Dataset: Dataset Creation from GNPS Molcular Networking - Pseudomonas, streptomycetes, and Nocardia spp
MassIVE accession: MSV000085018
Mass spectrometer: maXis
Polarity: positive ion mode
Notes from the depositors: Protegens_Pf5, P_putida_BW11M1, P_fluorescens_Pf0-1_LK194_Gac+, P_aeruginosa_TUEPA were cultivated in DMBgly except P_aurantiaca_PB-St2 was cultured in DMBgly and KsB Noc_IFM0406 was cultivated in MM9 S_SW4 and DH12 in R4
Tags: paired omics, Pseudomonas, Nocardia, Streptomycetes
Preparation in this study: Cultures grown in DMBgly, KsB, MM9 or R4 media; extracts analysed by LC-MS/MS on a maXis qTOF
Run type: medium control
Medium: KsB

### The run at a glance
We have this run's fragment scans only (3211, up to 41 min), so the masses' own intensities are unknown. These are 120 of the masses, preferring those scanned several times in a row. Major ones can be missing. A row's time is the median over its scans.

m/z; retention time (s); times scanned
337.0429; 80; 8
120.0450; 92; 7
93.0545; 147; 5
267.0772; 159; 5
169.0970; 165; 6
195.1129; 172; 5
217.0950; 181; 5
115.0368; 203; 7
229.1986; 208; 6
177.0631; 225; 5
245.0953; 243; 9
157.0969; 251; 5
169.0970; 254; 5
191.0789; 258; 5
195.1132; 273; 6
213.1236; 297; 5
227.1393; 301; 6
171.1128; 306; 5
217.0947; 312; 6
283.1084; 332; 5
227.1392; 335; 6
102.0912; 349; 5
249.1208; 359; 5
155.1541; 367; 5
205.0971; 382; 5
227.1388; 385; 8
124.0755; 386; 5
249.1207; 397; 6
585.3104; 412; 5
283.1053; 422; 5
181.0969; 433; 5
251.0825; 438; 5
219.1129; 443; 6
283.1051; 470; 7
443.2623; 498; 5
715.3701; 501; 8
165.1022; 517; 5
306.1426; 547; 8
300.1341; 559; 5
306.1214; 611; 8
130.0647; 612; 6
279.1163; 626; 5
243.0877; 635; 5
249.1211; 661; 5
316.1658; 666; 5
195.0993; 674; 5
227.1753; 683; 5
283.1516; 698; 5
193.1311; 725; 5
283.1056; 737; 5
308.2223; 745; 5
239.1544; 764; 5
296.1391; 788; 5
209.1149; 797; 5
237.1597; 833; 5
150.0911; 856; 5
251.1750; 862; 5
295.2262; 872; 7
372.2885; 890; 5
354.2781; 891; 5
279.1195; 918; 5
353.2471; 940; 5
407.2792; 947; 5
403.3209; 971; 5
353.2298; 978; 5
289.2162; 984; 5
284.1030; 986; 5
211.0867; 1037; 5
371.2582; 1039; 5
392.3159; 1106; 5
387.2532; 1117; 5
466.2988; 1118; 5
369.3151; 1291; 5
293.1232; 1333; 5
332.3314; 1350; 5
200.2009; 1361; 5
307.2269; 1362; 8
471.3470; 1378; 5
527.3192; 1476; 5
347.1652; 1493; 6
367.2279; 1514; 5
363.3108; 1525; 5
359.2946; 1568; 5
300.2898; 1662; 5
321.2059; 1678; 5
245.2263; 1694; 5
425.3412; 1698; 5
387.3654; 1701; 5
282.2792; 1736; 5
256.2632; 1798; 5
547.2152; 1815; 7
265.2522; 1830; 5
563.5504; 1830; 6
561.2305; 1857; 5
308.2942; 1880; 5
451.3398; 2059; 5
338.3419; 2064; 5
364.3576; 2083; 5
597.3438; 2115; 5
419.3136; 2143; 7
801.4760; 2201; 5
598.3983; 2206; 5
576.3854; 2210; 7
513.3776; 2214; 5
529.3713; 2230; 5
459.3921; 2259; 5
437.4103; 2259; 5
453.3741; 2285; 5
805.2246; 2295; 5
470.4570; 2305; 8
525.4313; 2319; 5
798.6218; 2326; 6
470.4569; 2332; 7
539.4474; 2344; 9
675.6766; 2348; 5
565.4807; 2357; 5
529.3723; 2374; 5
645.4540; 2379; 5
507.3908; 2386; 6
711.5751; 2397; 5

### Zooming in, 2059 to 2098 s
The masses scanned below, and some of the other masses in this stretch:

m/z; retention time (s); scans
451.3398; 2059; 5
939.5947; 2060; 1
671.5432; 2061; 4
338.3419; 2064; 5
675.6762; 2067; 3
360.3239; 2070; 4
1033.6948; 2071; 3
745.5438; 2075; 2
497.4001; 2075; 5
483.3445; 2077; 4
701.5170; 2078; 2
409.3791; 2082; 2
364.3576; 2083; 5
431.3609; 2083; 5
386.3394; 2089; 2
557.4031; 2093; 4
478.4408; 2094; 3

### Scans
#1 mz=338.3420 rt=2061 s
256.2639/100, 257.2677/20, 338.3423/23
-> Likely N-cyclohexylhexadecanamide, CCCCCCCCCCCCCCCC(=O)NC1CCCCC1 or a close isomer (C22H43NO, [M+H]+).
Assigned peaks: 256.2639 C16H34NO+ loss of C6H10 | 338.3423 precursor

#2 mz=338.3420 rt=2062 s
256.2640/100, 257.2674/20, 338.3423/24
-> Likely N-cyclohexylhexadecanamide, CCCCCCCCCCCCCCCC(=O)NC1CCCCC1 or a close isomer (C22H43NO, [M+H]+). Likely class: Fatty Acyls.
Assigned peaks: 256.2640 C16H34NO+ loss of C6H10 | 338.3423 precursor

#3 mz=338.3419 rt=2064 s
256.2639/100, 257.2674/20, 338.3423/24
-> Likely N-cyclohexylhexadecanamide, CCCCCCCCCCCCCCCC(=O)NC1CCCCC1 or a close isomer (C22H43NO, [M+H]+). Likely class: Fatty Acyls.
Assigned peaks: 256.2639 C16H34NO+ loss of C6H10 | 338.3423 precursor

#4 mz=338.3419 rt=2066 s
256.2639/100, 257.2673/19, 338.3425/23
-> Likely N-cyclohexylhexadecanamide, CCCCCCCCCCCCCCCC(=O)NC1CCCCC1 or a close isomer (C22H43NO, [M+H]+). Likely class: Fatty Acyls.
Assigned peaks: 256.2639 C16H34NO+ loss of C6H10 | 338.3425 precursor

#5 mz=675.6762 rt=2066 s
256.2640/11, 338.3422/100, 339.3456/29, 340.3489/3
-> Comes out with scan 1, and together they fit one molecule, C22H43NO, as [M+H]+ there and [2M+H]+ here. So this ion is probably C44H87N2O2+.
Assigned peaks: 256.2640 C16H34NO+ | 338.3422 C22H44NO+

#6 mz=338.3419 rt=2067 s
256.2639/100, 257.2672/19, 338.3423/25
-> Likely N-cyclohexylhexadecanamide, CCCCCCCCCCCCCCCC(=O)NC1CCCCC1 or a close isomer (C22H43NO, [M+H]+). Likely class: Fatty Acyls.
Assigned peaks: 256.2639 C16H34NO+ loss of C6H10 | 338.3423 precursor

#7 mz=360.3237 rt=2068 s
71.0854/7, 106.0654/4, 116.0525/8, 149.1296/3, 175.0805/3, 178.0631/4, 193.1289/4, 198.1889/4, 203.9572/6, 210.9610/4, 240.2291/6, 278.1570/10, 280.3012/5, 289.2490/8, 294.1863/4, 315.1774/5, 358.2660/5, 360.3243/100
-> The ion is C22H43NNaO+. Another ion of the same compound would help confirm this.

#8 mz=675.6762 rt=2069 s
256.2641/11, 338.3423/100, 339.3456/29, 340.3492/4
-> Appears at about the same time as scan 1, and together they fit one molecule, C22H43NO, as [M+H]+ there and [2M+H]+ here. So this ion is probably C44H87N2O2+.
Assigned peaks: 256.2641 C16H34NO+ | 338.3423 C22H44NO+

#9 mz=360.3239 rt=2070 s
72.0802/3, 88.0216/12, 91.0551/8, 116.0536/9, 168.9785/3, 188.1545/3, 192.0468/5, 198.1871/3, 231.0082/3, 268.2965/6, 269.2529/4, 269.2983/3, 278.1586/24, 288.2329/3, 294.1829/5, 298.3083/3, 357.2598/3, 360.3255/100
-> The ion is C22H43NNaO+. Another ion of the same compound would help confirm this.

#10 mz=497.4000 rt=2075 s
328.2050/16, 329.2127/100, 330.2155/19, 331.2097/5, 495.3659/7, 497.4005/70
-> Tentative composition C28H58NaO3S+.
Assigned peaks: 329.2127 C16H34NaO3S+ loss of C12H24 | 497.4005 precursor

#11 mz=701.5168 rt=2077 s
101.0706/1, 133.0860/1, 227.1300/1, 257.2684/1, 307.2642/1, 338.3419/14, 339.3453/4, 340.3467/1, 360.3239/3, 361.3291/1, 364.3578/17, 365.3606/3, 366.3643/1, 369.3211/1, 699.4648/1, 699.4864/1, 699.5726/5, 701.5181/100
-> Low-mass fragments fit 133.0860 C6H13O3+, 101.0706 C4H9N2O+. Formula: undetermined. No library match.

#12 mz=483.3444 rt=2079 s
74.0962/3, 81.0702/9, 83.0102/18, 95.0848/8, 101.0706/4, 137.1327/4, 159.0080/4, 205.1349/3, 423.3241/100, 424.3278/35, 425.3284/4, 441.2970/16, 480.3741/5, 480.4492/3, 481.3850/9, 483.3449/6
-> Ion C29H48NaO4+, likely [M+Na]+ of C29H48O4; structure open.
Possible structures for C29H48O4 [M+Na]+ (probability): CCC1C(OC(C)=O)C2C3CCC(C(C)CCC(=O)OC)C3(C)CCC2C2(C)CCCCC12 0.06 | CC(=O)OC1CCC2(C)C3CCC4(C)C(C(C)CCCC(C)C)CCC4C3CC(=O)C2(O)C1 0.06 | COC(=O)CCCCC(C)C1CCC2C3CCC4CC(OC(C)=O)CCC4(C)C3CCC12C 0.06 | something else 0.82
Assigned peaks: 81.0702 C6H9+ | 83.0102 C2H4NaO2+ | 95.0848 C7H11+ | 137.1327 C10H17+ | 423.3241 C27H44NaO2+ loss of C2H4O2 | 441.2970 C26H42NaO4+ loss of C3H6 | 483.3449 precursor

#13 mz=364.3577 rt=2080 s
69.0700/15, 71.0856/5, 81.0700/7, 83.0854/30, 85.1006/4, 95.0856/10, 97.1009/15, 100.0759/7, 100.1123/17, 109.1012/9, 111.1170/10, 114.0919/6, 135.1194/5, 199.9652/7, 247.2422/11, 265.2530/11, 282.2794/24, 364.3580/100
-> Tentative composition C24H46NO+.
Assigned peaks: 69.0700 C5H9+ | 71.0856 C5H11+ | 81.0700 C6H9+ | 83.0854 C6H11+ | 85.1006 C6H13+ | 95.0856 C7H11+ | 97.1009 C7H13+ | 100.0759 C5H10NO+ | 100.1123 C6H14N+ | 109.1012 C8H13+ | 111.1170 C8H15+ | 114.0919 C6H12NO+ | 247.2422 C18H31+ loss of C6H15NO | 265.2530 C18H33O+ loss of C6H13N | 282.2794 C18H36NO+ loss of C6H10 | 364.3580 precursor

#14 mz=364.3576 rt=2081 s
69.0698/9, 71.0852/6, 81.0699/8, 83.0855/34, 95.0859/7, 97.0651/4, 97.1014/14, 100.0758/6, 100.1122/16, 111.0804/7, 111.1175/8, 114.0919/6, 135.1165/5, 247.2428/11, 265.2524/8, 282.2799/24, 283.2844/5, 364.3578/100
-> Tentative composition C24H46NO+.
Assigned peaks: 69.0698 C5H9+ | 71.0852 C5H11+ | 81.0699 C6H9+ | 83.0855 C6H11+ | 95.0859 C7H11+ | 97.0651 C6H9O+ | 97.1014 C7H13+ | 100.0758 C5H10NO+ | 100.1122 C6H14N+ | 111.0804 C7H11O+ | 111.1175 C8H15+ | 114.0919 C6H12NO+ | 135.1165 C10H15+ | 247.2428 C18H31+ loss of C6H15NO | 265.2524 C18H33O+ loss of C6H13N | 282.2799 C18H36NO+ loss of C6H10 | 364.3578 precursor

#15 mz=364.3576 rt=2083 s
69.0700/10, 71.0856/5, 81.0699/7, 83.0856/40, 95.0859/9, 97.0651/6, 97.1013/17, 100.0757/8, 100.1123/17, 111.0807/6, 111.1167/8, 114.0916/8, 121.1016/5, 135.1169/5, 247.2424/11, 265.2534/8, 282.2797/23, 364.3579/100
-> The ion is C24H46NO+.
Assigned peaks: 69.0700 C5H9+ | 71.0856 C5H11+ | 81.0699 C6H9+ | 83.0856 C6H11+ | 95.0859 C7H11+ | 97.0651 C6H9O+ | 97.1013 C7H13+ | 100.0757 C5H10NO+ | 100.1123 C6H14N+ | 111.0807 C7H11O+ | 111.1167 C8H15+ | 114.0916 C6H12NO+ | 121.1016 C9H13+ | 135.1169 C10H15+ | 247.2424 C18H31+ loss of C6H15NO | 265.2534 C18H33O+ loss of C6H13N | 282.2797 C18H36NO+ loss of C6H10 | 364.3579 precursor

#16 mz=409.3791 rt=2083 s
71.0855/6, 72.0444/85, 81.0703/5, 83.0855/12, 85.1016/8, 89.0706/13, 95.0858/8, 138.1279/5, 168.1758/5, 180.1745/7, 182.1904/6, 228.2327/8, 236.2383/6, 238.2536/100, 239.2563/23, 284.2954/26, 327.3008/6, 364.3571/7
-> Formula candidates: C25H49N2O2+, score 0.67. If C25H49N2O2+: assigned product ions: 364.3571 C24H46NO+, 327.3008 C19H39N2O2+, 284.2954 C18H38NO+, 238.2536 C16H32N+, 236.2383 C16H30N+, 228.2327 C14H30NO+, 182.1904 C12H24N+, 180.1745 C12H22N+, 168.1758 C11H22N+, 138.1279 C9H16N+, 95.0858 C7H11+, 89.0706 C3H9N2O+, 85.1016 C6H13+, 83.0855 C6H11+, 81.0703 C6H9+, 72.0444 C3H6NO+, 71.0855 C5H11+. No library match.

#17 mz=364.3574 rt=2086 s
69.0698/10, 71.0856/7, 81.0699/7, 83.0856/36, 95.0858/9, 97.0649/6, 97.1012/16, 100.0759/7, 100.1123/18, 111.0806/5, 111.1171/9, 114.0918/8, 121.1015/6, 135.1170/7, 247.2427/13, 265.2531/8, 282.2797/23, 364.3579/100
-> Ion C24H46NO+, likely [M+H]+ of C24H45NO; structure open.
Assigned peaks: 69.0698 C5H9+ | 71.0856 C5H11+ | 81.0699 C6H9+ | 83.0856 C6H11+ | 95.0858 C7H11+ | 97.0649 C6H9O+ | 97.1012 C7H13+ | 100.0759 C5H10NO+ | 100.1123 C6H14N+ | 111.0806 C7H11O+ | 111.1171 C8H15+ | 114.0918 C6H12NO+ | 121.1015 C9H13+ | 135.1170 C10H15+ | 247.2427 C18H31+ loss of C6H15NO | 265.2531 C18H33O+ loss of C6H13N | 282.2797 C18H36NO+ loss of C6H10 | 364.3579 precursor

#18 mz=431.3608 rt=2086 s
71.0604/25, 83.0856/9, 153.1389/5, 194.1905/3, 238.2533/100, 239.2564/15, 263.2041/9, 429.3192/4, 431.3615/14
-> Low-mass fragments fit 153.1389 C9H17N2+, 83.0856 C6H11+, 71.0604 C3H7N2+. Formula: undetermined. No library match.

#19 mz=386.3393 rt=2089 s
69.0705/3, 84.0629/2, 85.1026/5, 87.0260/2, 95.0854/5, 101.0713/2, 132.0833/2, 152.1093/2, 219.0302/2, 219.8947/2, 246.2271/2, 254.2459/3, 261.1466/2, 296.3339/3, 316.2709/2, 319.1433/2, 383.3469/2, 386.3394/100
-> The ion is C24H45NNaO+. Another ion of the same compound would help confirm this.

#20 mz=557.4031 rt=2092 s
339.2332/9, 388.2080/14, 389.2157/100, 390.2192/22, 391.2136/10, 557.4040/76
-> Tentative composition C30H62NaO3S2+.
Possible structures for C30H62O3S2 [M+Na]+ (probability): CCCCCCCCCCCCSCCOCCOCCS(=O)CCCCCCCCCCCC (in silico) 0.13 | something else 0.87
Assigned peaks: 339.2332 C18H36NaO2S+ | 389.2157 C18H38NaO3S2+ loss of C12H24 | 557.4040 precursor

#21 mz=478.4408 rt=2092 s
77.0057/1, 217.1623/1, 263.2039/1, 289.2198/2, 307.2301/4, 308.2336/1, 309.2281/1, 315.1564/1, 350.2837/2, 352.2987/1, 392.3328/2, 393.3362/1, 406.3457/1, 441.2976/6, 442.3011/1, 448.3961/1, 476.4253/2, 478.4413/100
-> Formula: undetermined. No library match.

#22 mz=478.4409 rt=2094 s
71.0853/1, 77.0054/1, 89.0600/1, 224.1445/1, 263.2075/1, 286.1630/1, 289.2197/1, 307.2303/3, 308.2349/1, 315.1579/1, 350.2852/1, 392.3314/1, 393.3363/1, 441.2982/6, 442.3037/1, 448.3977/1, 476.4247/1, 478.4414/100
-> Low-mass fragments fit 89.0600 C4H9O2+, 71.0853 C5H11+. Formula: undetermined. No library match.

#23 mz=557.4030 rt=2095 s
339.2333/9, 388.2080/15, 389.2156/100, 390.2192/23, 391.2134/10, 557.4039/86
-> Tentative composition C30H62NaO3S2+.
Possible structures for C30H62O3S2 [M+Na]+ (probability): CCCCCCCCCCCCSCCOCCOCCS(=O)CCCCCCCCCCCC (in silico) 0.13 | something else 0.87
Assigned peaks: 339.2333 C18H36NaO2S+ | 389.2156 C18H38NaO3S2+ loss of C12H24 | 557.4039 precursor

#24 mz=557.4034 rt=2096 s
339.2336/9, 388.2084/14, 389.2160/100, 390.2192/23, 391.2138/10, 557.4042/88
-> Tentative composition C30H62NaO3S2+.
Possible structures for C30H62O3S2 [M+Na]+ (probability): CCCCCCCCCCCCSCCOCCOCCS(=O)CCCCCCCCCCCC (in silico) 0.13 | something else 0.87
Assigned peaks: 339.2336 C18H36NaO2S+ | 389.2160 C18H38NaO3S2+ loss of C12H24 | 557.4042 precursor

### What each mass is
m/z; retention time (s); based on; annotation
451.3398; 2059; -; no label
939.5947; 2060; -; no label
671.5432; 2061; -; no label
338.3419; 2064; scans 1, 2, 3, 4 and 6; likely N-cyclohexylhexadecanamide or an isomer, C22H43NO [M+H]+, usually a lab contaminant
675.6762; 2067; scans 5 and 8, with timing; probably [2M+H]+ of the molecule that gives 338.3419 (likely N-cyclohexylhexadecanamide or an isomer), usually a lab contaminant
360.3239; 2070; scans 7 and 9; probably C22H43NNaO+
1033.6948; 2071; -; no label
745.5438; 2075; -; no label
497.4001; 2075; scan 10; tentatively C28H58NaO3S+
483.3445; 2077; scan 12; probably C29H48O4 [M+Na]+
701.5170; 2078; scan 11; no label
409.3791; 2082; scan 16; no label
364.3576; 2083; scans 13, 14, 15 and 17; probably C24H45NO [M+H]+
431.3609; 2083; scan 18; no label
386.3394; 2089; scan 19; probably C24H45NNaO+
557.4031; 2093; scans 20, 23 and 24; tentatively C30H62NaO3S2+
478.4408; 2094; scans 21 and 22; no label

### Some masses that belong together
- At 2064 s, 2 masses probably come from one molecule, likely N-cyclohexylhexadecanamide or an isomer (C22H43NO), usually a lab contaminant: 338.3419 [M+H]+ and 675.6762 [2M+H]+.